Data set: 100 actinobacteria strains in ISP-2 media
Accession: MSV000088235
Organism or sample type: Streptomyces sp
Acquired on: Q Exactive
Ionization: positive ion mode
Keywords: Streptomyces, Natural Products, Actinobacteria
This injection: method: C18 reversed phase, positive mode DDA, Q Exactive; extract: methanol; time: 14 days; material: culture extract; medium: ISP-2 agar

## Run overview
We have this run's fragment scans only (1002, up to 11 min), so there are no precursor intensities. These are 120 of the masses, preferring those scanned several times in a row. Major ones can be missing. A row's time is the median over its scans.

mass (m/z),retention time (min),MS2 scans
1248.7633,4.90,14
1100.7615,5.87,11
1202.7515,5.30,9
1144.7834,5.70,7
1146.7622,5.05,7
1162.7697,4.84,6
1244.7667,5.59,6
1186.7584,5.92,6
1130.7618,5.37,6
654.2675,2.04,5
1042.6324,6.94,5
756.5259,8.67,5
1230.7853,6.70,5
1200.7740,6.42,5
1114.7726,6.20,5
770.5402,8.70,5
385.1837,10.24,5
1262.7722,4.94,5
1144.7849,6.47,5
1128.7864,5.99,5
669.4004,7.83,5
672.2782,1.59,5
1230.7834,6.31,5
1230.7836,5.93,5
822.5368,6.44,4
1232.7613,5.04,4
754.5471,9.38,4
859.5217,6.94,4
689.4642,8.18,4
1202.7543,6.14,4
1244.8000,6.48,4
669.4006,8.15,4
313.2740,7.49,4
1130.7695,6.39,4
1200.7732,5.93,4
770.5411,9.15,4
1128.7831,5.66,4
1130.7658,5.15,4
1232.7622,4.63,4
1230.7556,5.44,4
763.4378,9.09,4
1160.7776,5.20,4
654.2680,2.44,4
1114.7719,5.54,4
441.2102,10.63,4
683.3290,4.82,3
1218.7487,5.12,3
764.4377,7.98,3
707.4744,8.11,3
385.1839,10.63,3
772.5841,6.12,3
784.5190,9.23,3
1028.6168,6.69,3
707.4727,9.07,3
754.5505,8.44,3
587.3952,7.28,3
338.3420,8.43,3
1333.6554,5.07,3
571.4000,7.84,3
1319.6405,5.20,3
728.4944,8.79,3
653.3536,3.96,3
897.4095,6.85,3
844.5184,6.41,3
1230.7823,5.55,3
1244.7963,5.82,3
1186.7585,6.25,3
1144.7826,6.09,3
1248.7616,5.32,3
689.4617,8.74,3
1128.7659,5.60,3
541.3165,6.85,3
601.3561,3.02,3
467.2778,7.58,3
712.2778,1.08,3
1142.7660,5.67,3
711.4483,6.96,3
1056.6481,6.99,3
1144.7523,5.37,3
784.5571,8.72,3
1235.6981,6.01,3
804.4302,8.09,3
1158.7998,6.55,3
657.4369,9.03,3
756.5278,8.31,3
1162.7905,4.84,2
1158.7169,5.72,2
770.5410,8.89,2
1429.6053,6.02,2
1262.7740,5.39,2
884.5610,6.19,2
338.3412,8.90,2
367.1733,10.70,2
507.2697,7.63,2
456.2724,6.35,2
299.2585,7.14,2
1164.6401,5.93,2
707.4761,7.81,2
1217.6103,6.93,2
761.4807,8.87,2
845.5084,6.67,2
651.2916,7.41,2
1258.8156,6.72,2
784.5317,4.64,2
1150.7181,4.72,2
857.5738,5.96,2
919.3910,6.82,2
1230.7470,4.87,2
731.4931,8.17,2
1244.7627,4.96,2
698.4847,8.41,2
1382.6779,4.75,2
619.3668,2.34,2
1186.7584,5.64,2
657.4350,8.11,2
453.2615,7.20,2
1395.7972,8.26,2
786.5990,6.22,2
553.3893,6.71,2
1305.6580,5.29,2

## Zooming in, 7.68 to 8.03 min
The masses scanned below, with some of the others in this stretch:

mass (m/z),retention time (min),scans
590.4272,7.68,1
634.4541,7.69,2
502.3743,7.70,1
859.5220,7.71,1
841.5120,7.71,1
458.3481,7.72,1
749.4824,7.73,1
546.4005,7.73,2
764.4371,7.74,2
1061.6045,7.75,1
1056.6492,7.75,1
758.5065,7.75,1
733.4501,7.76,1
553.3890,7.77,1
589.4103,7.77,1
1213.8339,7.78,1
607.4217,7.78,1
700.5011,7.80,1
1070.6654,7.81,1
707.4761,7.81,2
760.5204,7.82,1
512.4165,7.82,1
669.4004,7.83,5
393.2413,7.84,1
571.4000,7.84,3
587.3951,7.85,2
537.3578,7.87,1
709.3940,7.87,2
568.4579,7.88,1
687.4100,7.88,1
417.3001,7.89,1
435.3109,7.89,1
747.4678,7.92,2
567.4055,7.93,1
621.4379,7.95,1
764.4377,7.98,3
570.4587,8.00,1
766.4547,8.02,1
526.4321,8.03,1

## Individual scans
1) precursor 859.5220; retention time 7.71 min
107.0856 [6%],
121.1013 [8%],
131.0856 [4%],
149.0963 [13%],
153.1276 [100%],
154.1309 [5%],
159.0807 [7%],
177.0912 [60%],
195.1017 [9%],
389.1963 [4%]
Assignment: [M+H-H2O]+ of C48H76O14; a weak lead is CCC(C=CC(=O)C(C)C(O)C(C)C1OC(=O)C=CC=CC(C)C(C(C)C(O)C(C)C2(O)CC(OC3CC(O)C(O)C(C)O3)C(CC)C(C)O2)OC(=O)C=CC=CC1C)C(C)O or something close to it.
Peak assignments:
- m/z 107.0856 C8H11+
- m/z 121.1013 C9H13+
- m/z 149.0963 C10H13O+
- m/z 153.1276 C10H17O+
- m/z 159.0807 C11H11O+
- m/z 177.0912 C11H13O2+
- m/z 195.1017 C11H15O3+
- m/z 389.1963 C22H29O6+
Ranked candidates:
- CCC(C=CC(=O)C(C)C(O)C(C)C1OC(=O)C=CC=CC(C)C(C(C)C(O)C(C)C2(O)CC(OC3CC(O)C(O)C(C)O3)C(CC)C(C)O2)OC(=O)C=CC=CC1C)C(C)O as [M+H-H2O]+ (30%)
- CCC1C(O)CC(O)(C(C)C(O)C(C)C2OC(=O)C=CC=CC(C)C(C(C)C(O)C(C)C3(O)CC(OC4CC(O)C(O)C(C)O4)C(CC)C(C)O3)OC(=O)C=CC=CC2C)OC1C as [M+H-2H2O]+ (20%)
- CCC1C(C)OC(O)(C(C)C(O)C(C)C2OC(=O)C=CC=CC(C)C(C(C)C(O)C(C)C3(O)CC(OC)C(C)C(C)O3)OC(=O)C=CC=CC2C)CC1OC1CC(O)C(O)C(C)O1 as [M+H-2H2O]+ (5%)
- none of these (45%)

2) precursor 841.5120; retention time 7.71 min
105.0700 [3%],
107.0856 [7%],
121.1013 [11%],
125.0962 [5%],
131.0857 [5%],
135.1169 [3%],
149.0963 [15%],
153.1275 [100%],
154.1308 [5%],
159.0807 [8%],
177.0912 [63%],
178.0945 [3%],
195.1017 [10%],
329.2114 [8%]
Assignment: Comes out with scan 1, and together they fit one molecule, C48H76O14, as [M+H-H2O]+ there and [M+H-2H2O]+ here. The ion is then C48H73O12+.
Peak assignments:
- m/z 107.0856 C8H11+
- m/z 121.1013 C9H13+
- m/z 125.0962 C8H13O+
- m/z 131.0857 C10H11+
- m/z 149.0963 C10H13O+
- m/z 153.1275 C10H17O+
- m/z 159.0807 C11H11O+
- m/z 177.0912 C11H13O2+
- m/z 195.1017 C11H15O3+
- m/z 329.2114 C21H29O3+
Ranked candidates for C48H76O14 [M+H-2H2O]+:
- CCC(C=CC(=O)C(C)C(O)C(C)C1OC(=O)C=CC=CC(C)C(C(C)C(O)C(C)C2(O)CC(OC3CC(O)C(O)C(C)O3)C(CC)C(C)O2)OC(=O)C=CC=CC1C)C(C)O (32%)
- none of these (68%)

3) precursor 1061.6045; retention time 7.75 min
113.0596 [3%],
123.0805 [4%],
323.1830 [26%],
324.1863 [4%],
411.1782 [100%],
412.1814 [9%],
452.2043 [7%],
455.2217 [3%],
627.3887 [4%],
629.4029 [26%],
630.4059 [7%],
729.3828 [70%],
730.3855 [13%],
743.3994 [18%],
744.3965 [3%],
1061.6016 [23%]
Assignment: [M+Na]+ of C55H90O18; a weak lead is 11-O-Methylelaiophylin, CCC1C(C)OC(O)(C(C)C(O)C(C)C2OC(=O)C=CC=CC(C)C(C(C)C(O)C(C)C3(OC)CC(OC4CC(O)C(O)C(C)O4)C(CC)C(C)O3)OC(=O)C=CC=CC2C)CC1OC1CC(O)C(O)C(C)O1 or something close to it. Class: Macrolides and analogues.
Peak assignments:
- m/z 323.1830 C16H28NaO5+
- m/z 411.1782 C22H28NaO6+
- m/z 1061.6016 C55H90NaO18+ (precursor)
Ranked candidates for C55H90O18 [M+Na]+:
- 11-O-Methylelaiophylin, CCC1C(C)OC(O)(C(C)C(O)C(C)C2OC(=O)C=CC=CC(C)C(C(C)C(O)C(C)C3(OC)CC(OC4CC(O)C(O)C(C)O4)C(CC)C(C)O3)OC(=O)C=CC=CC2C)CC1OC1CC(O)C(O)C(C)O1 (10%)
- none of these (90%)

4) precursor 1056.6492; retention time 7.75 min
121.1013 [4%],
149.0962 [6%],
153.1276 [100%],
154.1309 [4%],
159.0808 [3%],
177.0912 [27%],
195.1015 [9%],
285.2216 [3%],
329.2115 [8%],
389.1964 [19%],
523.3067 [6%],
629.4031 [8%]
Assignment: Elutes with scan 3, and the two masses fit one molecule, C55H90O18, as [M+Na]+ there and [M+NH4]+ here. That would make the ion C55H94NO18+.
Peak assignments:
- m/z 149.0962 C10H13O+
- m/z 153.1276 C10H17O+
- m/z 177.0912 C11H13O2+
- m/z 195.1015 C11H15O3+
- m/z 329.2115 C21H29O3+
- m/z 389.1964 C22H29O6+
- m/z 629.4031 C37H57O8+
Ranked candidates for C55H90O18 [M+NH4]+:
- 2-Methylelaiophylin, CCC1C(C)OC(O)(C(C)C(O)C(C)C2OC(=O)C=CC=CC(C)C(C(C)C(O)C(C)C3(O)CC(OC4CC(O)C(O)C(C)O4)C(CC)C(C)O3)OC(=O)C(C)=CC=CC2C)CC1OC1CC(O)C(O)C(C)O1 (11%)
- 11-O-Methylelaiophylin, CCC1C(C)OC(O)(C(C)C(O)C(C)C2OC(=O)C=CC=CC(C)C(C(C)C(O)C(C)C3(OC)CC(OC4CC(O)C(O)C(C)O4)C(CC)C(C)O3)OC(=O)C=CC=CC2C)CC1OC1CC(O)C(O)C(C)O1 (10%)
- none of these (79%)

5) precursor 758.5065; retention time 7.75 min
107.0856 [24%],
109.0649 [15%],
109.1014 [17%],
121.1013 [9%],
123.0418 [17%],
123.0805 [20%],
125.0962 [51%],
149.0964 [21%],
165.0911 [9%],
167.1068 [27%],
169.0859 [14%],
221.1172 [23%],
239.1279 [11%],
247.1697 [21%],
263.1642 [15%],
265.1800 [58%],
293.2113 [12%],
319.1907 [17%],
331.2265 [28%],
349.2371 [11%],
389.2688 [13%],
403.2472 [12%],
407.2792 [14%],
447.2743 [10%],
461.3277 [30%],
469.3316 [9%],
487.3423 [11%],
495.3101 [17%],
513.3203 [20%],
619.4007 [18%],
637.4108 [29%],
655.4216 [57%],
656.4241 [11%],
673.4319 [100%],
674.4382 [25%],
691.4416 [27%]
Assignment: Ion C40H72NO12+, likely [M+NH4]+ of C40H68O12; structure open.
Peak assignments:
- m/z 107.0856 C8H11+
- m/z 109.0649 C7H9O+
- m/z 109.1014 C8H13+
- m/z 121.1013 C9H13+
- m/z 123.0805 C8H11O+
- m/z 125.0962 C8H13O+
- m/z 149.0964 C10H13O+
- m/z 165.0911 C10H13O2+
- m/z 167.1068 C10H15O2+
- m/z 169.0859 C9H13O3+
- m/z 221.1172 C13H17O3+
- m/z 239.1279 C13H19O4+
- m/z 247.1697 C16H23O2+
- m/z 263.1642 C16H23O3+
- m/z 265.1800 C16H25O3+
- m/z 293.2113 C18H29O3+
- m/z 319.1907 C19H27O4+
- m/z 331.2265 C21H31O3+
- m/z 349.2371 C21H33O4+
- m/z 389.2688 C24H37O4+
- m/z 403.2472 C24H35O5+
- m/z 407.2792 C24H39O5+
- m/z 461.3277 C28H45O5+
- m/z 655.4216 C39H59O8+
- m/z 673.4319 C39H61O9+
- m/z 691.4416 C39H63O10+

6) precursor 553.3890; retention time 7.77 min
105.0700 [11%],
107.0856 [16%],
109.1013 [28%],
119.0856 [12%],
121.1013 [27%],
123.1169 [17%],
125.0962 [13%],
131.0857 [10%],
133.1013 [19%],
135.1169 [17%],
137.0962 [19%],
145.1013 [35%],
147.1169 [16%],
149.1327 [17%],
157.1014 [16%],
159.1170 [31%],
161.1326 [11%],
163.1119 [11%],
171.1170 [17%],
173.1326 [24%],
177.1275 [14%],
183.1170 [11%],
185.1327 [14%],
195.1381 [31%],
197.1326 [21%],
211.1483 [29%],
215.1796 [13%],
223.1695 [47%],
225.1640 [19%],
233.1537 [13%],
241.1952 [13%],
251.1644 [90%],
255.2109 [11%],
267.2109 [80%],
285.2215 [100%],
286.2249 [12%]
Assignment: Ion formula probably C35H53O5+.
Peak assignments:
- m/z 105.0700 C8H9+
- m/z 107.0856 C8H11+
- m/z 109.1013 C8H13+
- m/z 119.0856 C9H11+
- m/z 121.1013 C9H13+
- m/z 123.1169 C9H15+
- m/z 125.0962 C8H13O+
- m/z 131.0857 C10H11+
- m/z 133.1013 C10H13+
- m/z 135.1169 C10H15+
- m/z 137.0962 C9H13O+
- m/z 145.1013 C11H13+
- m/z 147.1169 C11H15+
- m/z 149.1327 C11H17+
- m/z 157.1014 C12H13+
- m/z 159.1170 C12H15+
- m/z 161.1326 C12H17+
- m/z 163.1119 C11H15O+
- m/z 171.1170 C13H15+
- m/z 173.1326 C13H17+
- m/z 177.1275 C12H17O+
- m/z 183.1170 C14H15+
- m/z 185.1327 C14H17+
- m/z 195.1381 C12H19O2+
- m/z 197.1326 C15H17+
- m/z 211.1483 C16H19+
- m/z 215.1796 C16H23+
- m/z 223.1695 C14H23O2+
- m/z 225.1640 C17H21+
- m/z 233.1537 C15H21O2+
- m/z 241.1952 C18H25+
- m/z 251.1644 C15H23O3+
- m/z 255.2109 C19H27+
- m/z 267.2109 C20H27+
- m/z 285.2215 C20H29O+

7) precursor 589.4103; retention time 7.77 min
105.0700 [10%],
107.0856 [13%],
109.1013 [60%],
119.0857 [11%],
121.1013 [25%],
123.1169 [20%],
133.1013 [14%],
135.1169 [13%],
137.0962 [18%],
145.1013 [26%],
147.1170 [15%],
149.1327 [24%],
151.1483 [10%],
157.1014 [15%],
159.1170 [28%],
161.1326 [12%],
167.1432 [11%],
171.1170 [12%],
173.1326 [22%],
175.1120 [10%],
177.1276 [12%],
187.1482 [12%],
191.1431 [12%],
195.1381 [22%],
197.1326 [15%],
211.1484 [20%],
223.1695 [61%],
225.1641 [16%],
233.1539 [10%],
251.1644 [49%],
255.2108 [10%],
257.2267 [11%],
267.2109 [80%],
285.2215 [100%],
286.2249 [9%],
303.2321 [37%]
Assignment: Ion formula probably C35H57O7+.
Peak assignments:
- m/z 105.0700 C8H9+
- m/z 107.0856 C8H11+
- m/z 109.1013 C8H13+
- m/z 119.0857 C9H11+
- m/z 121.1013 C9H13+
- m/z 123.1169 C9H15+
- m/z 133.1013 C10H13+
- m/z 135.1169 C10H15+
- m/z 137.0962 C9H13O+
- m/z 145.1013 C11H13+
- m/z 147.1170 C11H15+
- m/z 149.1327 C11H17+
- m/z 151.1483 C11H19+
- m/z 157.1014 C12H13+
- m/z 159.1170 C12H15+
- m/z 161.1326 C12H17+
- m/z 167.1432 C11H19O+
- m/z 171.1170 C13H15+
- m/z 173.1326 C13H17+
- m/z 175.1120 C12H15O+
- m/z 177.1276 C12H17O+
- m/z 187.1482 C14H19+
- m/z 191.1431 C13H19O+
- m/z 195.1381 C12H19O2+
- m/z 197.1326 C15H17+
- m/z 211.1484 C16H19+
- m/z 223.1695 C14H23O2+
- m/z 225.1641 C17H21+
- m/z 233.1539 C15H21O2+
- m/z 251.1644 C15H23O3+
- m/z 255.2108 C19H27+
- m/z 257.2267 C19H29+
- m/z 267.2109 C20H27+
- m/z 285.2215 C20H29O+
- m/z 303.2321 C20H31O2+

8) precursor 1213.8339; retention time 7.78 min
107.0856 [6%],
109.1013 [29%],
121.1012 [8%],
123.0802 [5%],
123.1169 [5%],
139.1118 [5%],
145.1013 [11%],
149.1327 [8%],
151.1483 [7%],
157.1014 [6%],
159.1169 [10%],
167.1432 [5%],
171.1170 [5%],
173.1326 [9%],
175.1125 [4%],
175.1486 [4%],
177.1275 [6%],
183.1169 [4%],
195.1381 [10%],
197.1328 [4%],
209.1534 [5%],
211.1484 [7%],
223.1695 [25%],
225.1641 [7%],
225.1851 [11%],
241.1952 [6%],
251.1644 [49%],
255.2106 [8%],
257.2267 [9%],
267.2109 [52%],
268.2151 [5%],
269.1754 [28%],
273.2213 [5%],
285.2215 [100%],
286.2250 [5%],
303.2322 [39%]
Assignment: Small ions: 173.1326 C13H17+, 171.1170 C13H15+, 159.1169 C12H15+, 157.1014 C12H13+, 151.1483 C11H19+, 149.1327 C11H17+, 145.1013 C11H13+, 121.1012 C9H13+, 109.1013 C8H13+, 107.0856 C8H11+. Formula: undetermined. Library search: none.

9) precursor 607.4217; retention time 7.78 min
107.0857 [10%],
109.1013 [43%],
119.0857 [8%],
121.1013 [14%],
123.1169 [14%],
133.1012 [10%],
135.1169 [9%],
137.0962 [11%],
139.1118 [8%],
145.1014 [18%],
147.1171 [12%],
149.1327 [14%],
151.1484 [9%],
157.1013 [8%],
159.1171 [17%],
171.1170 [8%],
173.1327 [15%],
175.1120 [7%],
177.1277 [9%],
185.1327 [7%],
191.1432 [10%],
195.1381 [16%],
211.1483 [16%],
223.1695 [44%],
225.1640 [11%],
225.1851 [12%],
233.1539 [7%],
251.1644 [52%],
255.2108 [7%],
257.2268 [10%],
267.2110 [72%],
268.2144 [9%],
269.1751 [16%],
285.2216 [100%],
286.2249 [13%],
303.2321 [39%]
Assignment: Ion formula probably C35H59O8+.
Peak assignments:
- m/z 107.0857 C8H11+
- m/z 109.1013 C8H13+
- m/z 119.0857 C9H11+
- m/z 121.1013 C9H13+
- m/z 123.1169 C9H15+
- m/z 133.1012 C10H13+
- m/z 135.1169 C10H15+
- m/z 137.0962 C9H13O+
- m/z 139.1118 C9H15O+
- m/z 145.1014 C11H13+
- m/z 147.1171 C11H15+
- m/z 149.1327 C11H17+
- m/z 151.1484 C11H19+
- m/z 157.1013 C12H13+
- m/z 159.1171 C12H15+
- m/z 171.1170 C13H15+
- m/z 173.1327 C13H17+
- m/z 175.1120 C12H15O+
- m/z 177.1277 C12H17O+
- m/z 185.1327 C14H17+
- m/z 191.1432 C13H19O+
- m/z 195.1381 C12H19O2+
- m/z 211.1483 C16H19+
- m/z 223.1695 C14H23O2+
- m/z 225.1640 C17H21+
- m/z 225.1851 C14H25O2+
- m/z 233.1539 C15H21O2+
- m/z 251.1644 C15H23O3+
- m/z 255.2108 C19H27+
- m/z 257.2268 C19H29+
- m/z 267.2110 C20H27+
- m/z 269.1751 C15H25O4+
- m/z 285.2216 C20H29O+
- m/z 303.2321 C20H31O2+
Ranked candidates for C35H58O8 [M+H]+:
- Isofusicomycin A, CCC(=O)C(C)C1OC(O)(C(C)C(=O)OCC(C)C2CCC3(C)CC4C(CO)CC(O)C4C(C)(O)CC=C23)C(C)CC1C (30%)
- none of these (70%)

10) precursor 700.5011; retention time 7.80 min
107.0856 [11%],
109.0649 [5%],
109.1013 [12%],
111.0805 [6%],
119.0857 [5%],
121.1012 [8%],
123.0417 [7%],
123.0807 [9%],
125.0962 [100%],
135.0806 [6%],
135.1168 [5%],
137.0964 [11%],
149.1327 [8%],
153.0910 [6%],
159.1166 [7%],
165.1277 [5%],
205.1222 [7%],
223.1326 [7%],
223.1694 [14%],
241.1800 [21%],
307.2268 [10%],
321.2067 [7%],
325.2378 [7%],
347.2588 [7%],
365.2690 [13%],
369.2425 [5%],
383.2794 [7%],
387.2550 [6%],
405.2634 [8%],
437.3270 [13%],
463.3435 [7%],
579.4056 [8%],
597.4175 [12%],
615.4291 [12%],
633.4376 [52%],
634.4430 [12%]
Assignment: Candidate ion formulas, none certain: C38H70NO10+, score 0.53. Assuming C38H70NO10+: assigned ions: 633.4376 C37H61O8+, 615.4291 C37H59O7+, 597.4175 C37H57O6+, 463.3435 C28H47O5+, 437.3270 C26H45O5+, 383.2794 C22H39O5+, 369.2425 C24H33O3+, 365.2690 C22H37O4+, 347.2588 C22H35O3+, 325.2378 C19H33O4+, 321.2067 C19H29O4+, 307.2268 C19H31O3+, 241.1800 C14H25O3+, 223.1694 C14H23O2+, 223.1326 C13H19O3+, 205.1222 C13H17O2+, 165.1277 C11H17O+, 159.1166 C12H15+, 153.0910 C9H13O2+, 149.1327 C11H17+, 137.0964 C9H13O+, 135.1168 C10H15+, 135.0806 C9H11O+, 125.0962 C8H13O+, 123.0807 C8H11O+, 121.1012 C9H13+, 119.0857 C9H11+, 111.0805 C7H11O+, 109.1013 C8H13+, 109.0649 C7H9O+, 107.0856 C8H11+. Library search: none.

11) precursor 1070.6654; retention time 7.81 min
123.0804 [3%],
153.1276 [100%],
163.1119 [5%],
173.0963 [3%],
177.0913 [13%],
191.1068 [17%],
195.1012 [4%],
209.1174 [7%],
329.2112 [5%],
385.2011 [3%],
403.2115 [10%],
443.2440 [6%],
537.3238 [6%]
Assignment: Ion C56H96NO18+, likely [M+NH4]+ of C56H92O18; structure open. Class: Macrolides and analogues.
Peak assignments:
- m/z 153.1276 C10H17O+
- m/z 163.1119 C11H15O+
- m/z 177.0913 C11H13O2+
- m/z 191.1068 C12H15O2+
- m/z 209.1174 C12H17O3+
- m/z 329.2112 C21H29O3+
- m/z 403.2115 C23H31O6+
- m/z 443.2440 C26H35O6+
Ranked candidates for C56H92O18 [M+NH4]+:
- 2,2'-Dimethylelaiophylin, CCC1C(C)OC(O)(C(C)C(O)C(C)C2OC(=O)C(C)=CC=CC(C)C(C(C)C(O)C(C)C3(O)CC(OC4CC(O)C(O)C(C)O4)C(CC)C(C)O3)OC(=O)C(C)=CC=CC2C)CC1OC1CC(O)C(O)C(C)O1 (29%)
- 11,11'-O-Dimethylelaiophylin, CCC1C(C)OC(OC)(C(C)C(O)C(C)C2OC(=O)C=CC=CC(C)C(C(C)C(O)C(C)C3(OC)CC(OC4CC(O)C(O)C(C)O4)C(CC)C(C)O3)OC(=O)C=CC=CC2C)CC1OC1CC(O)C(O)C(C)O1 (25%)
- CCC1C(C)OC(O)(C(C)C(O)C(C)C2OC(=O)C=CC=CC(C)C(C(C)C(O)C(C)C3(O)CC(OC4CC(OC)C(O)C(C)O4)C(CC)C(C)O3)OC(=O)C=CC=CC2C)CC1OC1CC(OC)C(O)C(C)O1 (10%)
- none of these (36%)

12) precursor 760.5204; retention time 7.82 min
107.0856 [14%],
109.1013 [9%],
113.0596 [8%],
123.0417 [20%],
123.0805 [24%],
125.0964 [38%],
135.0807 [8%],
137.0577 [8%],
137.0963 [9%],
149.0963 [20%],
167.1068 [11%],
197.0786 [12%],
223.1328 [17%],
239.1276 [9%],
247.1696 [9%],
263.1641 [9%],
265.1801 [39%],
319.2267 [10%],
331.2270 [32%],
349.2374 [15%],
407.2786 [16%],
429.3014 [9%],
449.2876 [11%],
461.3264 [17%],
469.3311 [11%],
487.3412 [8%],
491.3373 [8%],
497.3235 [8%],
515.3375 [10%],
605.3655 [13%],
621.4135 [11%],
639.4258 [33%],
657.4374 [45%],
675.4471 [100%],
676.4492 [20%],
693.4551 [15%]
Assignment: Ion formula probably C40H74NO12+. This ion alone may not settle the call.
Peak assignments:
- m/z 107.0856 C8H11+
- m/z 109.1013 C8H13+
- m/z 113.0596 C6H9O2+
- m/z 123.0805 C8H11O+
- m/z 125.0964 C8H13O+
- m/z 135.0807 C9H11O+
- m/z 137.0963 C9H13O+
- m/z 149.0963 C10H13O+
- m/z 167.1068 C10H15O2+
- m/z 223.1328 C13H19O3+
- m/z 239.1276 C13H19O4+
- m/z 247.1696 C16H23O2+
- m/z 263.1641 C16H23O3+
- m/z 265.1801 C16H25O3+
- m/z 319.2267 C20H31O3+
- m/z 331.2270 C21H31O3+
- m/z 349.2374 C21H33O4+
- m/z 407.2786 C24H39O5+
- m/z 657.4374 C39H61O8+
- m/z 675.4471 C39H63O9+
- m/z 693.4551 C39H65O10+

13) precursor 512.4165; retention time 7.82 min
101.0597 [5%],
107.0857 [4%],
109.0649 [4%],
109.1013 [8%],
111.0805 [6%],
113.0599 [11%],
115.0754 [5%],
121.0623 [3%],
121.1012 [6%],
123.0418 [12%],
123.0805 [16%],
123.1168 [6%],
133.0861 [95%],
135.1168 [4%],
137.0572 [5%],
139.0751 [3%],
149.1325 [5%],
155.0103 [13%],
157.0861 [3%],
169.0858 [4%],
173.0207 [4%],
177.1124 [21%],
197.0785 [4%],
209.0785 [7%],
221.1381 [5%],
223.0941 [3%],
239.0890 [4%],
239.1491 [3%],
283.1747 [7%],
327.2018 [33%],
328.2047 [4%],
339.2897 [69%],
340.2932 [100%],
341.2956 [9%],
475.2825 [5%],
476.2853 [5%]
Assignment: Ion C26H58NO8+, likely [M+NH4]+ of C26H54O8; structure open.

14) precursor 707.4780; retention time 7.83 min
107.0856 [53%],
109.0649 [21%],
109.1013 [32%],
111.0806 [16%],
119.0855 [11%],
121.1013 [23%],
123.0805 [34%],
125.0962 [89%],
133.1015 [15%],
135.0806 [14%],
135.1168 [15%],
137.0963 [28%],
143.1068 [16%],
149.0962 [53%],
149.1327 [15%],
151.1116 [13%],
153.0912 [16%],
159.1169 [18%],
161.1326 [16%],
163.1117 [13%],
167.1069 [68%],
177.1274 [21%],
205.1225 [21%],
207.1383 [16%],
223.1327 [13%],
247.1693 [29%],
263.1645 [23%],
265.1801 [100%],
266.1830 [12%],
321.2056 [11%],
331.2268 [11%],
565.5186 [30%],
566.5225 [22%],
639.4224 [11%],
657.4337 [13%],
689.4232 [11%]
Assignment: Ion formula C40H67O10+; adduct and structure open.
Peak assignments:
- m/z 107.0856 C8H11+
- m/z 109.0649 C7H9O+
- m/z 109.1013 C8H13+
- m/z 111.0806 C7H11O+
- m/z 119.0855 C9H11+
- m/z 121.1013 C9H13+
- m/z 123.0805 C8H11O+
- m/z 125.0962 C8H13O+
- m/z 133.1015 C10H13+
- m/z 135.0806 C9H11O+
- m/z 135.1168 C10H15+
- m/z 137.0963 C9H13O+
- m/z 143.1068 C8H15O2+
- m/z 149.0962 C10H13O+
- m/z 149.1327 C11H17+
- m/z 151.1116 C10H15O+
- m/z 153.0912 C9H13O2+
- m/z 159.1169 C12H15+
- m/z 161.1326 C12H17+
- m/z 163.1117 C11H15O+
- m/z 167.1069 C10H15O2+
- m/z 177.1274 C12H17O+
- m/z 205.1225 C13H17O2+
- m/z 207.1383 C13H19O2+
- m/z 223.1327 C13H19O3+
- m/z 247.1693 C16H23O2+
- m/z 263.1645 C16H23O3+
- m/z 265.1801 C16H25O3+
- m/z 321.2056 C19H29O4+
- m/z 331.2268 C21H31O3+
- m/z 657.4337 C39H61O8+
Ranked candidates:
- Nigericin, COC1CC(CC2CCC(C)C(C(C)C(=O)O)O2)OC2(OC(C)(C3CCC(C)(C4OC(C5OC(O)(CO)C(C)CC5C)CC4C)O3)CC2C)C1C as [M+H-H2O]+ (20%)
- COC1CC(CC2CCC(C)C(C(C)C(=O)O)O2)OC2(OC(C)(C3CCC(C)(C4OC(C5OC(C=O)C(C)CC5C)CC4C)O3)CC2C)C1C as [M+H]+ (8%)
- Abierixin, COC1CC(CC(O)CCC(C)C=C(C)C(=O)O)OC2(OC(C)(C3CCC(C)(C4OC(C5OC(O)(CO)C(C)CC5C)CC4C)O3)CC2C)C1C as [M+H-H2O]+ (6%)
- none of these (66%)

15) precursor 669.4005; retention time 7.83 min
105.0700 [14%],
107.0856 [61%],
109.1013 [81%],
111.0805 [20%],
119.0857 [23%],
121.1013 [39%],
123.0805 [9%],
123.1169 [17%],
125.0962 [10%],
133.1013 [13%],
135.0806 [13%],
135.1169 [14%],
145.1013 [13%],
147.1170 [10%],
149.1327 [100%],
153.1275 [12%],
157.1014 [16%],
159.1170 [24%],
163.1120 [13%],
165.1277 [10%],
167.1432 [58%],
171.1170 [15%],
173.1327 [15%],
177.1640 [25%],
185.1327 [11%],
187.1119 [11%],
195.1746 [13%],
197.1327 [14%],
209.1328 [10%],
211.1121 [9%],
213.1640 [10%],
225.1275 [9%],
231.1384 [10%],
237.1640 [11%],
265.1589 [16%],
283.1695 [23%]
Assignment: Ion formula probably C39H57O9+.
Peak assignments:
- m/z 105.0700 C8H9+
- m/z 107.0856 C8H11+
- m/z 109.1013 C8H13+
- m/z 111.0805 C7H11O+
- m/z 119.0857 C9H11+
- m/z 121.1013 C9H13+
- m/z 123.0805 C8H11O+
- m/z 123.1169 C9H15+
- m/z 125.0962 C8H13O+
- m/z 133.1013 C10H13+
- m/z 135.0806 C9H11O+
- m/z 135.1169 C10H15+
- m/z 145.1013 C11H13+
- m/z 147.1170 C11H15+
- m/z 149.1327 C11H17+
- m/z 153.1275 C10H17O+
- m/z 157.1014 C12H13+
- m/z 159.1170 C12H15+
- m/z 163.1120 C11H15O+
- m/z 165.1277 C11H17O+
- m/z 167.1432 C11H19O+
- m/z 171.1170 C13H15+
- m/z 173.1327 C13H17+
- m/z 177.1640 C13H21+
- m/z 185.1327 C14H17+
- m/z 187.1119 C13H15O+
- m/z 195.1746 C13H23O+
- m/z 197.1327 C15H17+
- m/z 209.1328 C16H17+
- m/z 211.1121 C15H15O+
- m/z 213.1640 C16H21+
- m/z 225.1275 C16H17O+
- m/z 231.1384 C15H19O2+
- m/z 237.1640 C18H21+
- m/z 265.1589 C19H21O+
- m/z 283.1695 C19H23O2+

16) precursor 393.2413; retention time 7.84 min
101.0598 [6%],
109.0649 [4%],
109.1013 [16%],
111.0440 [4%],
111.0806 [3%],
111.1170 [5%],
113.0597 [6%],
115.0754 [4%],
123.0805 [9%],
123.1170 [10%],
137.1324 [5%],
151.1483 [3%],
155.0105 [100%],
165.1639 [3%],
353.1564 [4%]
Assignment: Ion formula probably C19H38O6P+.
Peak assignments:
- m/z 101.0598 C5H9O2+
- m/z 109.0649 C7H9O+
- m/z 109.1013 C8H13+
- m/z 111.0440 C6H7O2+
- m/z 111.1170 C8H15+
- m/z 113.0597 C6H9O2+
- m/z 115.0754 C6H11O2+
- m/z 123.0805 C8H11O+
- m/z 123.1170 C9H15+
- m/z 137.1324 C10H17+
- m/z 155.0105 C3H8O5P+
Ranked candidates for C19H37O6P [M+H]+:
- CPA(16:0/0:0), CCCCCCCCCCCCCCCC(=O)OCC1COP(=O)(O)O1 (38%)
- none of these (62%)

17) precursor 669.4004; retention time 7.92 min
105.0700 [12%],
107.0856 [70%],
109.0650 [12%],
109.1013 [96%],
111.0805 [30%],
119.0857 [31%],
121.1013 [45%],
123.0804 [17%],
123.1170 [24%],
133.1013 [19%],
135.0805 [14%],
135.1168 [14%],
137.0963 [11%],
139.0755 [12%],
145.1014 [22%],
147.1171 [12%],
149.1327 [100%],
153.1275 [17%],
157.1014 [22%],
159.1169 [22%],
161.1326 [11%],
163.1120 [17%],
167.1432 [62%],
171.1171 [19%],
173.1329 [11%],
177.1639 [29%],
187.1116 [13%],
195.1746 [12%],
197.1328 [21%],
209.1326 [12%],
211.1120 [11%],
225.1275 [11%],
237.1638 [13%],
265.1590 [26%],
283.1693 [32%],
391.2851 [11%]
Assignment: Ion formula probably C39H57O9+.
Peak assignments:
- m/z 105.0700 C8H9+
- m/z 107.0856 C8H11+
- m/z 109.0650 C7H9O+
- m/z 109.1013 C8H13+
- m/z 111.0805 C7H11O+
- m/z 119.0857 C9H11+
- m/z 121.1013 C9H13+
- m/z 123.0804 C8H11O+
- m/z 123.1170 C9H15+
- m/z 133.1013 C10H13+
- m/z 135.0805 C9H11O+
- m/z 135.1168 C10H15+
- m/z 137.0963 C9H13O+
- m/z 139.0755 C8H11O2+
- m/z 145.1014 C11H13+
- m/z 147.1171 C11H15+
- m/z 149.1327 C11H17+
- m/z 153.1275 C10H17O+
- m/z 157.1014 C12H13+
- m/z 159.1169 C12H15+
- m/z 161.1326 C12H17+
- m/z 163.1120 C11H15O+
- m/z 167.1432 C11H19O+
- m/z 171.1171 C13H15+
- m/z 173.1329 C13H17+
- m/z 177.1639 C13H21+
- m/z 187.1116 C13H15O+
- m/z 195.1746 C13H23O+
- m/z 197.1328 C15H17+
- m/z 209.1326 C16H17+
- m/z 211.1120 C15H15O+
- m/z 225.1275 C16H17O+
- m/z 237.1638 C18H21+
- m/z 265.1590 C19H21O+
- m/z 283.1693 C19H23O2+
- m/z 391.2851 C24H39O4+

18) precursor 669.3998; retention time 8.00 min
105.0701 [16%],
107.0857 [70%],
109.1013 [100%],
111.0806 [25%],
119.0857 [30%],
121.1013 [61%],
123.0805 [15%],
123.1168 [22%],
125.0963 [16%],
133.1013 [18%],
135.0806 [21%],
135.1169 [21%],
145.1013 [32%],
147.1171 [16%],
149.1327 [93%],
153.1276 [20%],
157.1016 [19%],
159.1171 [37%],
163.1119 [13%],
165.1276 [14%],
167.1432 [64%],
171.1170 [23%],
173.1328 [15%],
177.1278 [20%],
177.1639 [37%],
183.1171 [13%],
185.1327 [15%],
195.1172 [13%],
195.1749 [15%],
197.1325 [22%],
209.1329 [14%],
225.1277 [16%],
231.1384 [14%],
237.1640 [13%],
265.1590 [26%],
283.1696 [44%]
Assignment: Ion formula probably C39H57O9+.
Peak assignments:
- m/z 105.0701 C8H9+
- m/z 107.0857 C8H11+
- m/z 109.1013 C8H13+
- m/z 111.0806 C7H11O+
- m/z 119.0857 C9H11+
- m/z 121.1013 C9H13+
- m/z 123.0805 C8H11O+
- m/z 123.1168 C9H15+
- m/z 125.0963 C8H13O+
- m/z 133.1013 C10H13+
- m/z 135.0806 C9H11O+
- m/z 135.1169 C10H15+
- m/z 145.1013 C11H13+
- m/z 147.1171 C11H15+
- m/z 149.1327 C11H17+
- m/z 153.1276 C10H17O+
- m/z 157.1016 C12H13+
- m/z 159.1171 C12H15+
- m/z 163.1119 C11H15O+
- m/z 165.1276 C11H17O+
- m/z 167.1432 C11H19O+
- m/z 171.1170 C13H15+
- m/z 173.1328 C13H17+
- m/z 177.1278 C12H17O+
- m/z 177.1639 C13H21+
- m/z 183.1171 C14H15+
- m/z 185.1327 C14H17+
- m/z 195.1172 C15H15+
- m/z 195.1749 C13H23O+
- m/z 197.1325 C15H17+
- m/z 209.1329 C16H17+
- m/z 225.1277 C16H17O+
- m/z 231.1384 C15H19O2+
- m/z 237.1640 C18H21+
- m/z 265.1590 C19H21O+
- m/z 283.1696 C19H23O2+

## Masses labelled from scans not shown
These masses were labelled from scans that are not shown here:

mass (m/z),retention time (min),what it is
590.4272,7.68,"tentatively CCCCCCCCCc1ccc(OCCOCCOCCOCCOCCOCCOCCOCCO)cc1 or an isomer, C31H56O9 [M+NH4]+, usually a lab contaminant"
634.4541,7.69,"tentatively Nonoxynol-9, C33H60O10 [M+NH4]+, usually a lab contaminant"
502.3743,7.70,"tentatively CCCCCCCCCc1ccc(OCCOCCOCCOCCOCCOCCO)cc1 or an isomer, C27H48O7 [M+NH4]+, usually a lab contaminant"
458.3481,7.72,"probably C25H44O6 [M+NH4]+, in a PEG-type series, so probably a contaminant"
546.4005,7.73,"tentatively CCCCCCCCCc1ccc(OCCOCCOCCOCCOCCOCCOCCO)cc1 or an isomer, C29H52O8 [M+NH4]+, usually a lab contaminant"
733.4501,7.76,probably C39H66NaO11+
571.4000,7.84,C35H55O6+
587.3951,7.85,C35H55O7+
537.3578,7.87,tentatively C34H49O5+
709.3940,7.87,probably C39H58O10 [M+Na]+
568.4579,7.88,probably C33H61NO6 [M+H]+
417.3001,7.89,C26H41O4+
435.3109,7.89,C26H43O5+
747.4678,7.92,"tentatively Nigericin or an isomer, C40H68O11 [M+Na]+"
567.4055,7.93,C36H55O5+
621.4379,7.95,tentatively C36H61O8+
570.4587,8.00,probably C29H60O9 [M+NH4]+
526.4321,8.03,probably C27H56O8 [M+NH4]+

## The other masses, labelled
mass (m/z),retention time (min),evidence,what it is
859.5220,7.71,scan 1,"tentatively CCC(C=CC(=O)C(C)C(O)C(C)C1OC(=O)C=CC=CC(C)C(C(C)C(O)C(C)C2(O)CC(OC3CC(O)C(O)C(C)O3)C(CC)C(C)O2)OC(=O)C=CC=CC1C)C(C)O or an isomer, C48H76O14 [M+H-H2O]+"
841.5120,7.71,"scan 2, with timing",probably [M+H-2H2O]+ of the molecule that gives 859.5220 (C48H76O14)
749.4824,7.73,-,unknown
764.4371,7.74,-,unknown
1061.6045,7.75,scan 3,"tentatively 11-O-Methylelaiophylin or an isomer, C55H90O18 [M+Na]+"
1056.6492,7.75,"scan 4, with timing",probably [M+NH4]+ of the molecule that gives 1061.6045 (tentatively 11-O-Methylelaiophylin or an isomer)
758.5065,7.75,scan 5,probably C40H68O12 [M+NH4]+
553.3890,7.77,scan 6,tentatively C35H53O5+
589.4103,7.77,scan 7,tentatively C35H57O7+
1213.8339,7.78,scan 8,unknown
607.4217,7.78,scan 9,tentatively C35H59O8+
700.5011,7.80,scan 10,unknown
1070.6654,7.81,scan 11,probably C56H92O18 [M+NH4]+
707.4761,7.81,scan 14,C40H67O10+
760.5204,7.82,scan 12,tentatively C40H74NO12+
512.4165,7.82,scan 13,probably C26H54O8 [M+NH4]+
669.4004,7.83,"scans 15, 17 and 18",tentatively C39H57O9+
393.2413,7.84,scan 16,tentatively C19H38O6P+
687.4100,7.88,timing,probably [M+H]+ of the molecule that gives 709.3940 (C39H58O10)
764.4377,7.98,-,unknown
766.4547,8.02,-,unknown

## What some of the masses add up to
- At 7.71 min, 2 masses probably come from one molecule, tentatively CCC(C=CC(=O)C(C)C(O)C(C)C1OC(=O)C=CC=CC(C)C(C(C)C(O)C(C)C2(O)CC(OC3CC(O)C(O)C(C)O3)C(CC)C(C)O2)OC(=O)C=CC=CC1C)C(C)O or an isomer (C48H76O14): 859.5220 [M+H-H2O]+ and 841.5120 [M+H-2H2O]+.
- At 7.75 min, 2 masses probably come from one molecule, tentatively 11-O-Methylelaiophylin or an isomer (C55H90O18): 1061.6045 [M+Na]+ and 1056.6492 [M+NH4]+.
- At 7.87 min, 2 masses probably come from one molecule, C39H58O10: 709.3940 [M+Na]+ and 687.4100 [M+H]+.